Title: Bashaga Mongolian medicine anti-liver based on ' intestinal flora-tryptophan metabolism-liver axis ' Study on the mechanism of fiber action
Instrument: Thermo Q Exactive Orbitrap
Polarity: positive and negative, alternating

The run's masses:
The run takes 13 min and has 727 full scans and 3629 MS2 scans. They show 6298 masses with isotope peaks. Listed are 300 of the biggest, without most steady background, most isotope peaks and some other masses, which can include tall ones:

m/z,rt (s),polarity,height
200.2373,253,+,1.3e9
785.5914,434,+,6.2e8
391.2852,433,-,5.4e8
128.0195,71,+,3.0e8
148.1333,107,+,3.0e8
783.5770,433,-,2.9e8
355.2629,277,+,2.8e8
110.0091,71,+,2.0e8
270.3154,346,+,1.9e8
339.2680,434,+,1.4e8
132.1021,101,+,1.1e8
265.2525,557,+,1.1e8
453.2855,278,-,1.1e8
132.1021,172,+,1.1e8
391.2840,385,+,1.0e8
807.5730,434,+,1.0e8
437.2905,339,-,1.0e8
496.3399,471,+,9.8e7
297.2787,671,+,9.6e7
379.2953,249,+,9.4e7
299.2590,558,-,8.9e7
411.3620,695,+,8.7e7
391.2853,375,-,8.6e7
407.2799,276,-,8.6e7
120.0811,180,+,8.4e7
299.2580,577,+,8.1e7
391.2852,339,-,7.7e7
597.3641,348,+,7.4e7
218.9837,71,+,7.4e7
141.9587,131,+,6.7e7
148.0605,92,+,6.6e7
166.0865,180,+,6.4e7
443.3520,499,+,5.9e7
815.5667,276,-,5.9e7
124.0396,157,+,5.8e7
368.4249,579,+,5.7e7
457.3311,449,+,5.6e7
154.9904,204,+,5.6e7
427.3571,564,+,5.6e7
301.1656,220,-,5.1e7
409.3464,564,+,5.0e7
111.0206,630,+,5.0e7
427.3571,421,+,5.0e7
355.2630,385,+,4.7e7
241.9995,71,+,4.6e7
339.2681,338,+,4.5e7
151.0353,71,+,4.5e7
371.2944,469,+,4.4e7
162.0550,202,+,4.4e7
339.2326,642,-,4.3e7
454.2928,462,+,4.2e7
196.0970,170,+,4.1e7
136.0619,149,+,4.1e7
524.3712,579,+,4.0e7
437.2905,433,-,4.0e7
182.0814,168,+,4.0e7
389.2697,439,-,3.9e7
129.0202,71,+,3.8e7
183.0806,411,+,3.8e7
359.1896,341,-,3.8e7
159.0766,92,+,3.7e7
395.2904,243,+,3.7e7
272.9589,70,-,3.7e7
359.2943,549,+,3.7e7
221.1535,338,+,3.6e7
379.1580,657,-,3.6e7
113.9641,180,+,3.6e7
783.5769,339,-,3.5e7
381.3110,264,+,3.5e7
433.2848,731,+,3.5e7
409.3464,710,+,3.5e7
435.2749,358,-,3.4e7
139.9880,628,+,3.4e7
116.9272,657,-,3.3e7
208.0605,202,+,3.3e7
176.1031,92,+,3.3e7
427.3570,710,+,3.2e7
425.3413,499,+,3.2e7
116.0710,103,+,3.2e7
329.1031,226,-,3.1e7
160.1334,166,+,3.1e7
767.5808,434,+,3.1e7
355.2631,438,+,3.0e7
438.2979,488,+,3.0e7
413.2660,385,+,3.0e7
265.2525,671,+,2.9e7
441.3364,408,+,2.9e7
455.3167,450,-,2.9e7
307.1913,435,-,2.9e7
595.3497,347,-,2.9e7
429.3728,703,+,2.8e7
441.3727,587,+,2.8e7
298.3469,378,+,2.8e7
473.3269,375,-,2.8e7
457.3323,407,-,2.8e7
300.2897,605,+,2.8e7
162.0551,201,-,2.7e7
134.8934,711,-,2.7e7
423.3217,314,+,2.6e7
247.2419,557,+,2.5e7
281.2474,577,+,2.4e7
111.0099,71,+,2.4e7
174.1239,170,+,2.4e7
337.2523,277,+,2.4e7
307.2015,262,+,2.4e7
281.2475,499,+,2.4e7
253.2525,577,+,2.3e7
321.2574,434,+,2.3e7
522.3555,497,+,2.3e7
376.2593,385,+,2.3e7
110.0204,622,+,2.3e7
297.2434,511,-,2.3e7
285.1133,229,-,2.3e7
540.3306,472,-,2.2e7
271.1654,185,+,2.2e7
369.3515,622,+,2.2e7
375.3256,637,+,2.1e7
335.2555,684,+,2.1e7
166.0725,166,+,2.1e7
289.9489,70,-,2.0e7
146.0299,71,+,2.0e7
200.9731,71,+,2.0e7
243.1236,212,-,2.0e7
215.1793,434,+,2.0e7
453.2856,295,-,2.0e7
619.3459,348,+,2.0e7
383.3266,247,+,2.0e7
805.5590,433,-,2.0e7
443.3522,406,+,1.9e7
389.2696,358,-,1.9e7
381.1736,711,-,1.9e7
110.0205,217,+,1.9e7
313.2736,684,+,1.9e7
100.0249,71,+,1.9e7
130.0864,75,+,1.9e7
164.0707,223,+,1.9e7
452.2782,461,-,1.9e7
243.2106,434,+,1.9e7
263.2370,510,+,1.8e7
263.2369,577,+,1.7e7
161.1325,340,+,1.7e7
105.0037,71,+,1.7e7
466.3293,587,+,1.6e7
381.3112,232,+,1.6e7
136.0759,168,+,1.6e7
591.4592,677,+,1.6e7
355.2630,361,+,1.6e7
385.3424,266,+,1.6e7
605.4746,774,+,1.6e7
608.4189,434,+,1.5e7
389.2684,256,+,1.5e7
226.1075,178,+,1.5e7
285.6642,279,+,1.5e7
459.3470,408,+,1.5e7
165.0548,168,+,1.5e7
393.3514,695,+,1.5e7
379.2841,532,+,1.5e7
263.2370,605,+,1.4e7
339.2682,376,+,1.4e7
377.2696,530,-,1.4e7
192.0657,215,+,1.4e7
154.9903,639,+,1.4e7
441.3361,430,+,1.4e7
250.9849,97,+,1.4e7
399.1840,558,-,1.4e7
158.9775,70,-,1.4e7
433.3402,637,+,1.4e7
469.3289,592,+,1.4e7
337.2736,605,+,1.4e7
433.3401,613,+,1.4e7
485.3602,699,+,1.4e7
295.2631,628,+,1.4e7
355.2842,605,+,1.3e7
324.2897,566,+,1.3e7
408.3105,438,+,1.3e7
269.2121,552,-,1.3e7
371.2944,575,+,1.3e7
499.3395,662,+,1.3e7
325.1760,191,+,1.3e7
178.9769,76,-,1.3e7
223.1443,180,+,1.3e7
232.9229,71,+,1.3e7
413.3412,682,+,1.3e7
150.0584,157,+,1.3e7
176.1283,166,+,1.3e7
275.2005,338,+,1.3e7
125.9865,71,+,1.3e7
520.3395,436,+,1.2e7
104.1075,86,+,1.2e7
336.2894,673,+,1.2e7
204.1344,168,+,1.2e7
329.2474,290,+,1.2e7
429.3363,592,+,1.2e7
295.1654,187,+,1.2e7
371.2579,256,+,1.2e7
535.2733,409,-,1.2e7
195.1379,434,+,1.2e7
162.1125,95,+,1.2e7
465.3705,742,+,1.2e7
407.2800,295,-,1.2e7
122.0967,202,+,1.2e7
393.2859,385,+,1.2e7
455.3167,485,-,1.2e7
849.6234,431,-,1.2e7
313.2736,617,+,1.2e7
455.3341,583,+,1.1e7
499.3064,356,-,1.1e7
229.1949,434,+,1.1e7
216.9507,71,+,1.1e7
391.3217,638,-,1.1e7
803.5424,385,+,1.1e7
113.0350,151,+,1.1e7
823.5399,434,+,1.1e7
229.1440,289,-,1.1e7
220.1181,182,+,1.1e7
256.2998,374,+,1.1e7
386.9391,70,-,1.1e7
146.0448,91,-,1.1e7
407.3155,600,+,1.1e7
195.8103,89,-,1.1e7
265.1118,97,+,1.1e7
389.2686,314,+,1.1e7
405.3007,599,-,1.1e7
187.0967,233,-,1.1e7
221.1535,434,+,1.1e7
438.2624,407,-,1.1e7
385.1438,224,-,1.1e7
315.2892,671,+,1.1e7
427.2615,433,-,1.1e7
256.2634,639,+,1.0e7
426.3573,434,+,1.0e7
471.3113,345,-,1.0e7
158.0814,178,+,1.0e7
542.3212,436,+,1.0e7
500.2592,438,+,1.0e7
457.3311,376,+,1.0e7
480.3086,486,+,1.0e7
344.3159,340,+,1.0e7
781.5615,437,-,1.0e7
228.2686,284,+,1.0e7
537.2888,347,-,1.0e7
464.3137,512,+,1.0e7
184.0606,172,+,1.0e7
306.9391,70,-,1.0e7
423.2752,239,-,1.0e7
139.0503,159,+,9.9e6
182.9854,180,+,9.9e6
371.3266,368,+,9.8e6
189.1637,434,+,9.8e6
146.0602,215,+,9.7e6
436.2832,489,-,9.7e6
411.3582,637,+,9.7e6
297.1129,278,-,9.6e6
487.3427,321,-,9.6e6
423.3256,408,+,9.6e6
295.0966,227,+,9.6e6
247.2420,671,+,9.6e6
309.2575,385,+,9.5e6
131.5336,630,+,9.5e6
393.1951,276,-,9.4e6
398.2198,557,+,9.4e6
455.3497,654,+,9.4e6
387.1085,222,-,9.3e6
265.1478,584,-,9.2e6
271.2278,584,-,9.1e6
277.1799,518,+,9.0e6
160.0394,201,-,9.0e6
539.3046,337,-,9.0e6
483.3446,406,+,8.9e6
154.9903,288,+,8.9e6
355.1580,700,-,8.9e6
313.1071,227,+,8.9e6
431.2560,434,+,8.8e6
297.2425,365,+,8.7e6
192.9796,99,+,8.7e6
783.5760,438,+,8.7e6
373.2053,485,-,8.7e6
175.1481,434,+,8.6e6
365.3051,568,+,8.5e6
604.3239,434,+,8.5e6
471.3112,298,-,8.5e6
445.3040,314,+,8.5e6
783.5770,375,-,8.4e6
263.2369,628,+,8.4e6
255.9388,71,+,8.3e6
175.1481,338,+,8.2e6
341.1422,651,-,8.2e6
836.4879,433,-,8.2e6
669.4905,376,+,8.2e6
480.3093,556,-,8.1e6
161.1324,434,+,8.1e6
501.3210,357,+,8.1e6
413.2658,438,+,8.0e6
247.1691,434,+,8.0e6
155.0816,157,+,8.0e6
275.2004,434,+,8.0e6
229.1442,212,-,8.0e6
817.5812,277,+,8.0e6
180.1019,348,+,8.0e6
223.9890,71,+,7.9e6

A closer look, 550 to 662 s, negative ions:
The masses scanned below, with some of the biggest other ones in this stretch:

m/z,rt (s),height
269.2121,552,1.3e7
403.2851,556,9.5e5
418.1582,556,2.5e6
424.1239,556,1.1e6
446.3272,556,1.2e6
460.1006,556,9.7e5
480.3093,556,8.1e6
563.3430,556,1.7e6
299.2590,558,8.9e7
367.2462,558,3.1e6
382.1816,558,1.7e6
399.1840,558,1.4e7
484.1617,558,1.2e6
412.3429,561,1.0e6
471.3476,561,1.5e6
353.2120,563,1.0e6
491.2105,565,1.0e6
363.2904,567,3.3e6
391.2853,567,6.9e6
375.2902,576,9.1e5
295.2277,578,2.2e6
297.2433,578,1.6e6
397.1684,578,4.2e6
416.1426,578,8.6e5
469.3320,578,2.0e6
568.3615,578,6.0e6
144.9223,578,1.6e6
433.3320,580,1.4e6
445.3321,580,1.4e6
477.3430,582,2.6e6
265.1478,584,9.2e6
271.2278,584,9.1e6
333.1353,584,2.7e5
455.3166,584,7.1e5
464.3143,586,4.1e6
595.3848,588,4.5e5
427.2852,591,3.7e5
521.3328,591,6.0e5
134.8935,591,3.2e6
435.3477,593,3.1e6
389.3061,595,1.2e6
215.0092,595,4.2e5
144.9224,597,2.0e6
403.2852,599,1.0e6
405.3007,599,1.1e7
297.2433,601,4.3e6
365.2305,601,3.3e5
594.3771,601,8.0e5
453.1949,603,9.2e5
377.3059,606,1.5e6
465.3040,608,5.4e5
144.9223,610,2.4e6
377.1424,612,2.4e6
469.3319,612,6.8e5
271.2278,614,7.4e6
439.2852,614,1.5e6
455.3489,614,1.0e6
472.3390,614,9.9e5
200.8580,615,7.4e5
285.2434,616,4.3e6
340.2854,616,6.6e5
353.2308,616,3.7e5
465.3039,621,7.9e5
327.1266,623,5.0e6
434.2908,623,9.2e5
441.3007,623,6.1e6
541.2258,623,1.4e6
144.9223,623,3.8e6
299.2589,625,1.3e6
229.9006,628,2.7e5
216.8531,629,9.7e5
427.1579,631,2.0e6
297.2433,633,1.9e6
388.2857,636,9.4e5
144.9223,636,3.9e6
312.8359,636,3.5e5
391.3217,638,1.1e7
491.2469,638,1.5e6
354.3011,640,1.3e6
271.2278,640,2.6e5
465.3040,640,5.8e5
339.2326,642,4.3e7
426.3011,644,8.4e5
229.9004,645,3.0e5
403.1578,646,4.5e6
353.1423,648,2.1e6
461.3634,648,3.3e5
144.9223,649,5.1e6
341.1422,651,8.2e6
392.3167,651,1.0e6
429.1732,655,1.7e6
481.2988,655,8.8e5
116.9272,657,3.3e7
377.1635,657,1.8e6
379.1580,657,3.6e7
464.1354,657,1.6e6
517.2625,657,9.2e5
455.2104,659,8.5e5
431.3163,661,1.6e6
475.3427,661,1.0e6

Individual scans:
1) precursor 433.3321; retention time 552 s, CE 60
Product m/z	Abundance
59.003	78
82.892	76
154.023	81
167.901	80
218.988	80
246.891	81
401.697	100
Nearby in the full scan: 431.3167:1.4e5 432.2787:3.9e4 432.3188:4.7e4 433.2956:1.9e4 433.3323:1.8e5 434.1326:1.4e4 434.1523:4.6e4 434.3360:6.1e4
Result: Tentative composition C27H45O4-. This scan alone may not settle the call. Much of the strong signal is not assigned to this ion.

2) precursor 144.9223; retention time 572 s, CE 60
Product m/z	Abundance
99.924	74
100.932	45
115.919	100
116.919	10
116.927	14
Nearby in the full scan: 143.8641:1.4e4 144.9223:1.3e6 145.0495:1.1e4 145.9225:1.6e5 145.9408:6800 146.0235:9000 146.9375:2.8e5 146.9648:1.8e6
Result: Likely inorganic or metal-containing ion.

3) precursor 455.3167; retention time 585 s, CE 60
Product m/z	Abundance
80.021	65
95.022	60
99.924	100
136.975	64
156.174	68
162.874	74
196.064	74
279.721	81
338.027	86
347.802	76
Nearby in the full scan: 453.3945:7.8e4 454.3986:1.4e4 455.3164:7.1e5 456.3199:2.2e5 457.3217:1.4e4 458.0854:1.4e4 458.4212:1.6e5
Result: Tentative composition C29H43O4-. Much of the strong signal is not assigned to this ion.

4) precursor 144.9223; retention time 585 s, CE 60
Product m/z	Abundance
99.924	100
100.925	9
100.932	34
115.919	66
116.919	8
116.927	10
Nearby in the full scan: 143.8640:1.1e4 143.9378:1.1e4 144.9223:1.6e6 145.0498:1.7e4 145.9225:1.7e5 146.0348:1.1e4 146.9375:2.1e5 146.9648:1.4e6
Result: Likely inorganic or metal-containing ion.

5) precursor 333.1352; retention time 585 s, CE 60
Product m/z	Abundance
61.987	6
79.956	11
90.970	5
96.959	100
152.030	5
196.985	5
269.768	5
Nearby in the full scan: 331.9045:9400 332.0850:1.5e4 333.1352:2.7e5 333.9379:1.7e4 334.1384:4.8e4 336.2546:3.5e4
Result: Tentative composition C13H26NaO6S-. This ion alone may not settle the call.

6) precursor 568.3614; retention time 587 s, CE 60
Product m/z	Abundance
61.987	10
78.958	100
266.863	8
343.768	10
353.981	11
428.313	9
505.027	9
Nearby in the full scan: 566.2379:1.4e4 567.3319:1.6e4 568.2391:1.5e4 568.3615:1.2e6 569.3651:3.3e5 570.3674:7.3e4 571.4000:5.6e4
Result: Tentative composition C27H55NO9P-. Much of the strong signal is not assigned to this ion.

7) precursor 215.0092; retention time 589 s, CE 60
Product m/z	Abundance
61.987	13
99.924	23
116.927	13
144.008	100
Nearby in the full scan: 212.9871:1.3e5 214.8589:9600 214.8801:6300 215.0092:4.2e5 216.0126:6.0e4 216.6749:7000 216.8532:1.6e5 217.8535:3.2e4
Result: Likely inorganic or metal-containing ion.

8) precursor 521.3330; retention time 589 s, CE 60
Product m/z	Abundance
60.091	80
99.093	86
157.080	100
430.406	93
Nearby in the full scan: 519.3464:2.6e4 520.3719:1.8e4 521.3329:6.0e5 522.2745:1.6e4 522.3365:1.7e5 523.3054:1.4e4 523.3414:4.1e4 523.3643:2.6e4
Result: Tentative composition C26H49O10-. This scan alone may not settle the call. Much of the strong signal is not assigned to this ion.

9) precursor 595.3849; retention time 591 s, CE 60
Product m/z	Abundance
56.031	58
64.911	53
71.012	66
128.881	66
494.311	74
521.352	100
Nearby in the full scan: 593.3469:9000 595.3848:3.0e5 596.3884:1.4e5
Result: Tentative composition C33H55O9-. Much of the strong signal is not assigned to this ion.

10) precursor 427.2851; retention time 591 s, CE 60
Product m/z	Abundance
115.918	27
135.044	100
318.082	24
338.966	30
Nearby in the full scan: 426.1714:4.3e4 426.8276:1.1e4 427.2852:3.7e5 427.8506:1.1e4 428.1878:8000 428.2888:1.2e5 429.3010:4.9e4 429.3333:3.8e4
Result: Tentative composition C27H39O4-.

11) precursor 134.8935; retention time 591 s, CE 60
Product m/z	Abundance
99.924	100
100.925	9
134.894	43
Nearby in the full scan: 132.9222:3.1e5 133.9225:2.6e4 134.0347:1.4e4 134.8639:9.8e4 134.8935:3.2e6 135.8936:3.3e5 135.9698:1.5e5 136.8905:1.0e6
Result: Likely inorganic or metal-containing ion. This scan alone may not settle the call.

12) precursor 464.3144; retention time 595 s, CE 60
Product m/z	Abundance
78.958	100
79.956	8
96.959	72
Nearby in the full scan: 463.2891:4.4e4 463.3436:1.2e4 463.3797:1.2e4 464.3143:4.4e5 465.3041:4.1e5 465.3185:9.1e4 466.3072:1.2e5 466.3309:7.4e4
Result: Tentative composition C23H47NO6P-. This scan alone may not settle the call.

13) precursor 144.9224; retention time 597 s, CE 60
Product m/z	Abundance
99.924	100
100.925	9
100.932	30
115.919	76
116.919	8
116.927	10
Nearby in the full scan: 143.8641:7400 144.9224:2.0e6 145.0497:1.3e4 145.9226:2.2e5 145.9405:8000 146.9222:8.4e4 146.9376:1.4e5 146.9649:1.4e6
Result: Likely inorganic or metal-containing ion.

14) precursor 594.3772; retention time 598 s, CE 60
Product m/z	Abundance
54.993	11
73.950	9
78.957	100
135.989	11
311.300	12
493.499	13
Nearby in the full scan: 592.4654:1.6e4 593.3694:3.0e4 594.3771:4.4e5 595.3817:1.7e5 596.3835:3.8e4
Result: Tentative composition C29H57NO9P-. Much of the strong signal is not assigned to this ion.

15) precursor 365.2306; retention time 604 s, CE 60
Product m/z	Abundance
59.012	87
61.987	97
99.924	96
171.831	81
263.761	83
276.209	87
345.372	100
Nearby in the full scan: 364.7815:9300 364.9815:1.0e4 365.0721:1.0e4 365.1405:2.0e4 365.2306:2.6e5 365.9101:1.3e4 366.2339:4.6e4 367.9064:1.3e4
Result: Tentative composition C19H34NaO5-. This ion alone may not settle the call. Much of the strong signal is not assigned to this ion.

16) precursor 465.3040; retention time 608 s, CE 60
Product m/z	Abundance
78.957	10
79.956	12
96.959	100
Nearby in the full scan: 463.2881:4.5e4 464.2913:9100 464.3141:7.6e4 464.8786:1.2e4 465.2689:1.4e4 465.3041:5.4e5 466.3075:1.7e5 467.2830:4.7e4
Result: Tentative composition C27H45O4S-.

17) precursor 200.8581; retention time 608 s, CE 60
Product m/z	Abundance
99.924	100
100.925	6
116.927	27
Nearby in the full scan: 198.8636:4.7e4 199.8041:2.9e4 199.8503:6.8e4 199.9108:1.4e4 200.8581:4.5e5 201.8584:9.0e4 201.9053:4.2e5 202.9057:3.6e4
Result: Likely inorganic or metal-containing ion.

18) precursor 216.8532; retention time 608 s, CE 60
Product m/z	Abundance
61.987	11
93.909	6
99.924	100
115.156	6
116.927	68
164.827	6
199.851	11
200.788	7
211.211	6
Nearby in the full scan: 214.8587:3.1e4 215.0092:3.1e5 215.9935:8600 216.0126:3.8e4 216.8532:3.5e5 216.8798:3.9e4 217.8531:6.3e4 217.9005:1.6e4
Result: Likely inorganic or metal-containing ion. This scan alone may not settle the call.

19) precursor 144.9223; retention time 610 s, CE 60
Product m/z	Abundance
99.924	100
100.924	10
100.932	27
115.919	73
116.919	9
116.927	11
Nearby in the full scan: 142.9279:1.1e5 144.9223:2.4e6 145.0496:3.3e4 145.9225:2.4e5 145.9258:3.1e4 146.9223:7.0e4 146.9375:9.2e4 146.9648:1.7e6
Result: Likely inorganic or metal-containing ion.

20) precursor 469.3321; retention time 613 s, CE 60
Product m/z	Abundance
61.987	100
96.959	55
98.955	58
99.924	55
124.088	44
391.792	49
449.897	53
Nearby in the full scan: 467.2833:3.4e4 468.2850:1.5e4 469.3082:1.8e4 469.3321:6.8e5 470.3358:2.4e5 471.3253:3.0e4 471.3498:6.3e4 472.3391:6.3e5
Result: Tentative composition C30H45O4-. Much of the strong signal is not assigned to this ion.

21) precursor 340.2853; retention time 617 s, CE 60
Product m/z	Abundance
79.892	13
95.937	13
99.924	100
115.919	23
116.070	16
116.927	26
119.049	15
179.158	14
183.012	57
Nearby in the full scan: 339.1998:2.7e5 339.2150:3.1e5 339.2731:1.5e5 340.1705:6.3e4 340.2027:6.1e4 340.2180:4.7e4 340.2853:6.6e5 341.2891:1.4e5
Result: Tentative composition C20H38NO3-. This scan alone may not settle the call. Much of the strong signal is not assigned to this ion.

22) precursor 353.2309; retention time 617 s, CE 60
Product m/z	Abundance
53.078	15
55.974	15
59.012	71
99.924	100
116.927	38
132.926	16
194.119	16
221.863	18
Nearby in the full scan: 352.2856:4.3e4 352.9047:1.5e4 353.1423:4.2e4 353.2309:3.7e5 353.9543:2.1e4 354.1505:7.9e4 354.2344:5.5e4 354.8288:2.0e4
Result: Tentative composition C18H34NaO5-. This ion alone may not settle the call. Much of the strong signal is not assigned to this ion.

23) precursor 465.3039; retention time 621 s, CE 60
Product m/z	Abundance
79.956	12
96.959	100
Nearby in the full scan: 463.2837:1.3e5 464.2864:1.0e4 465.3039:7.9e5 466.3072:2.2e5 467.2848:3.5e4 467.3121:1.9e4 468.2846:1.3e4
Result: Tentative composition C27H45O4S-.

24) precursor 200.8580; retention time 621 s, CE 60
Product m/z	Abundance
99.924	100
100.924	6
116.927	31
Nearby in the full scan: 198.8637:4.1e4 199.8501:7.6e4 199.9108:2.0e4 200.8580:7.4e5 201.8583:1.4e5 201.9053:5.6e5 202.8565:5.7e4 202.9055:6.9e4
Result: Likely inorganic or metal-containing ion.

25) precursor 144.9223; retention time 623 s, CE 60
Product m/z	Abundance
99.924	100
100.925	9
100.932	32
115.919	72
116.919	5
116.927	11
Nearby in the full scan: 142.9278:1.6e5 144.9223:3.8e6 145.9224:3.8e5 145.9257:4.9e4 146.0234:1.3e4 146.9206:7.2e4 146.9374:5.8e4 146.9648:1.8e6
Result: Likely inorganic or metal-containing ion.

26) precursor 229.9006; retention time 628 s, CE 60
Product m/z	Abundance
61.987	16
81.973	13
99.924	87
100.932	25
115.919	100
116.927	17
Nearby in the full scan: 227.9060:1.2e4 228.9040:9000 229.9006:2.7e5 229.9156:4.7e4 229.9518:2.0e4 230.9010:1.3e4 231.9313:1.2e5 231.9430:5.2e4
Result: Likely inorganic or metal-containing ion.

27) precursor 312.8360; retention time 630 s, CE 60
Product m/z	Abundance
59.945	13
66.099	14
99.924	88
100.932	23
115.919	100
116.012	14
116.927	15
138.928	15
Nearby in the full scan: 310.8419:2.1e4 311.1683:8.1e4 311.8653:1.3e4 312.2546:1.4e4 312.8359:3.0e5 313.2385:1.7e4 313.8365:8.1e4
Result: Likely inorganic or metal-containing ion.

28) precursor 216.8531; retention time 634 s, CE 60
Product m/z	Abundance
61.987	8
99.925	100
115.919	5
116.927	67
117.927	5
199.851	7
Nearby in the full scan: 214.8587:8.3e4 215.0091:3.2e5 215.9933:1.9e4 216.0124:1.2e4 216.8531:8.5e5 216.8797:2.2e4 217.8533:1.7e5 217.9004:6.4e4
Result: Likely inorganic or metal-containing ion. This scan alone may not settle the call.

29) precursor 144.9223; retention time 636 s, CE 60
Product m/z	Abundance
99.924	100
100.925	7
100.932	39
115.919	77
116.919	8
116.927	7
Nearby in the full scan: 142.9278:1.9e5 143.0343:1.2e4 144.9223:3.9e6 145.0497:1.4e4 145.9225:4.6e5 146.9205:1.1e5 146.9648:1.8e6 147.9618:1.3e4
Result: Likely inorganic or metal-containing ion.

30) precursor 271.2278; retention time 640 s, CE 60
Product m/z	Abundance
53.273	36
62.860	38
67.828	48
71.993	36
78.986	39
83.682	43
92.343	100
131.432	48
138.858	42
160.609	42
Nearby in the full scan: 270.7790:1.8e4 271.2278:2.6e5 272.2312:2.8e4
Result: Tentative composition C16H31O3-. Much of the strong signal is not assigned to this ion.

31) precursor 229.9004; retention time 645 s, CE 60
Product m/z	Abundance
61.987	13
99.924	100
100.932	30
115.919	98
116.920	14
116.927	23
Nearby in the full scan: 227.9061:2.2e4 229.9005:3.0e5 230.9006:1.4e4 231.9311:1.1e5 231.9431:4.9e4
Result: Likely inorganic or metal-containing ion.

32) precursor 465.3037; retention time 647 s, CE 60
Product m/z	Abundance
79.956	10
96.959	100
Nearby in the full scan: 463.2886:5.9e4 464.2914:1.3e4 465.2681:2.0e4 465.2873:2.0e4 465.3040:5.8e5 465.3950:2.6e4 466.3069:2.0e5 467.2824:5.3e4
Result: Tentative composition C27H45O4S-.

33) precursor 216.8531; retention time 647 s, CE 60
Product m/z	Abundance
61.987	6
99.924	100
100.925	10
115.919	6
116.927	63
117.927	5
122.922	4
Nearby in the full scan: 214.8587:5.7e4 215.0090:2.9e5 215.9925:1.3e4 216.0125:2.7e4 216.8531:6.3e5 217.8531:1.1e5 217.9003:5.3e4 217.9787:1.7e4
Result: Likely inorganic or metal-containing ion.

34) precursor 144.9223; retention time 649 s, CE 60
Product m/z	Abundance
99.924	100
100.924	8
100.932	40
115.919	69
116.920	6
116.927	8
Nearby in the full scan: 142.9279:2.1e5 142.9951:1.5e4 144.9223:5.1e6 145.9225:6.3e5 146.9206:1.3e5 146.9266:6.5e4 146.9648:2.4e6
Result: Likely inorganic or metal-containing ion.

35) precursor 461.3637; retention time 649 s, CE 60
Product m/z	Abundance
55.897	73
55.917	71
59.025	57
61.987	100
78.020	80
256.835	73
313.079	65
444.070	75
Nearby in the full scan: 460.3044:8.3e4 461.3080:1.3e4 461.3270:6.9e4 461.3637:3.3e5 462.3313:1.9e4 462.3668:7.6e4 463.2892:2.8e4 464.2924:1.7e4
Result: Tentative composition C29H49O4-. Much of the strong signal is not assigned to this ion.

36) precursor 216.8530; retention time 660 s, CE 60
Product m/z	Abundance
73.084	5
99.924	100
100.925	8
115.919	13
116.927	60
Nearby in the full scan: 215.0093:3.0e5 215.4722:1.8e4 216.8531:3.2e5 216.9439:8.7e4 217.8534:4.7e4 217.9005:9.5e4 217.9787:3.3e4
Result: Likely inorganic or metal-containing ion.

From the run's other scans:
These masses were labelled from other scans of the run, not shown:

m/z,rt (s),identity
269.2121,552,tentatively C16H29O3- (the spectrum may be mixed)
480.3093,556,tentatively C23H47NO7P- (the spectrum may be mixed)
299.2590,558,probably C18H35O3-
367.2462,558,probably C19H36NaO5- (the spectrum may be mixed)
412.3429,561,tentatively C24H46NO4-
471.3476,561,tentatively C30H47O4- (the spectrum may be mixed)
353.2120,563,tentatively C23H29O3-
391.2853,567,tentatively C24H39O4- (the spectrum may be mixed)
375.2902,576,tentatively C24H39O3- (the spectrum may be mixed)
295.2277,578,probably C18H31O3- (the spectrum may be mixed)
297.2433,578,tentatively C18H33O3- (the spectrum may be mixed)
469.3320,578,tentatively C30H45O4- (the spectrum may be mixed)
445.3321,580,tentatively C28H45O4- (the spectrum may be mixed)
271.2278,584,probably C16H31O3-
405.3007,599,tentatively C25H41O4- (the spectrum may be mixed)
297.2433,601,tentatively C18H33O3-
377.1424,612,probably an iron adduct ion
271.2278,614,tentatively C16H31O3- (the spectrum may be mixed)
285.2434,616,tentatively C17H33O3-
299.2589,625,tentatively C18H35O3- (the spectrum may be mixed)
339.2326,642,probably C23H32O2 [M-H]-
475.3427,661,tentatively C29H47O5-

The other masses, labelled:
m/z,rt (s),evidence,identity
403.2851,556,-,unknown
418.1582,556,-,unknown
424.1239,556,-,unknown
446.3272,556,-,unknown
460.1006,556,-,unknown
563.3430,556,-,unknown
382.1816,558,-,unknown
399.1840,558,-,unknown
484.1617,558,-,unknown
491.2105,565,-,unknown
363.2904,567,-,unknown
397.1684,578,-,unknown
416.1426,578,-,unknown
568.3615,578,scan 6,tentatively C27H55NO9P- (the spectrum may be mixed)
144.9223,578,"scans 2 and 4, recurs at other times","probably an inorganic or metal-containing ion (perhaps background, or a peak's tail)"
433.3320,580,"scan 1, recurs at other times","tentatively C27H45O4- (the spectrum may be mixed) (perhaps background, or a peak's tail)"
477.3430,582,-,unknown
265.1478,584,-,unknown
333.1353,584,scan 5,tentatively C13H26NaO6S-
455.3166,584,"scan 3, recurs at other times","tentatively C29H43O4- (the spectrum may be mixed) (perhaps background, or a peak's tail)"
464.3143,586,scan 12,tentatively C23H47NO6P-
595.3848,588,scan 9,tentatively C33H55O9- (the spectrum may be mixed)
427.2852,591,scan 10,tentatively C27H39O4-
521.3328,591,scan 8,tentatively C26H49O10- (the spectrum may be mixed)
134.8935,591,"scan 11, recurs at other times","probably an inorganic or metal-containing ion (perhaps background, or a peak's tail)"
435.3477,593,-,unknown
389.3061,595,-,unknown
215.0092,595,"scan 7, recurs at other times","probably an inorganic or metal-containing ion (perhaps background, or a peak's tail)"
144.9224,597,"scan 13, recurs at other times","probably an inorganic or metal-containing ion (perhaps background, or a peak's tail)"
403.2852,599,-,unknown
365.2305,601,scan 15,tentatively C19H34NaO5- (the spectrum may be mixed)
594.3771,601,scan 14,tentatively C29H57NO9P- (the spectrum may be mixed)
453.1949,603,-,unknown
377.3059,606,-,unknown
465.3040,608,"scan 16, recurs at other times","tentatively C27H45O4S- (perhaps background, or a peak's tail)"
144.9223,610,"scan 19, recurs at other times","probably an inorganic or metal-containing ion (perhaps background, or a peak's tail)"
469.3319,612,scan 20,tentatively C30H45O4- (the spectrum may be mixed)
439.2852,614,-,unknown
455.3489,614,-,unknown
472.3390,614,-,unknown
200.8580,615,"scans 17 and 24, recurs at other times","probably an inorganic or metal-containing ion (perhaps background, or a peak's tail)"
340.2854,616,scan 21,tentatively C20H38NO3- (the spectrum may be mixed)
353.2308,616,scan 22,tentatively C18H34NaO5- (the spectrum may be mixed)
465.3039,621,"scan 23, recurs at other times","tentatively C27H45O4S- (perhaps background, or a peak's tail)"
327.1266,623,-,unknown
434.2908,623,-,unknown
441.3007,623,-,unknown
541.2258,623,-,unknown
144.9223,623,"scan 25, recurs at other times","probably an inorganic or metal-containing ion (perhaps background, or a peak's tail)"
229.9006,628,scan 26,probably an inorganic or metal-containing ion
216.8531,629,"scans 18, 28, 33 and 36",probably an inorganic or metal-containing ion
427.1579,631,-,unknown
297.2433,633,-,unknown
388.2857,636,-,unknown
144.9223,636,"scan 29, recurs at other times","probably an inorganic or metal-containing ion (perhaps background, or a peak's tail)"
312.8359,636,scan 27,probably an inorganic or metal-containing ion
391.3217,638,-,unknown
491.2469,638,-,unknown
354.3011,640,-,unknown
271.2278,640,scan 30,tentatively C16H31O3- (the spectrum may be mixed)
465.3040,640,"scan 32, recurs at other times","tentatively C27H45O4S- (perhaps background, or a peak's tail)"
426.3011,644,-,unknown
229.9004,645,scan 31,probably an inorganic or metal-containing ion
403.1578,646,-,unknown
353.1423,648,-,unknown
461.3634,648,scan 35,tentatively C29H49O4- (the spectrum may be mixed)
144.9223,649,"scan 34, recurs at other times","probably an inorganic or metal-containing ion (perhaps background, or a peak's tail)"
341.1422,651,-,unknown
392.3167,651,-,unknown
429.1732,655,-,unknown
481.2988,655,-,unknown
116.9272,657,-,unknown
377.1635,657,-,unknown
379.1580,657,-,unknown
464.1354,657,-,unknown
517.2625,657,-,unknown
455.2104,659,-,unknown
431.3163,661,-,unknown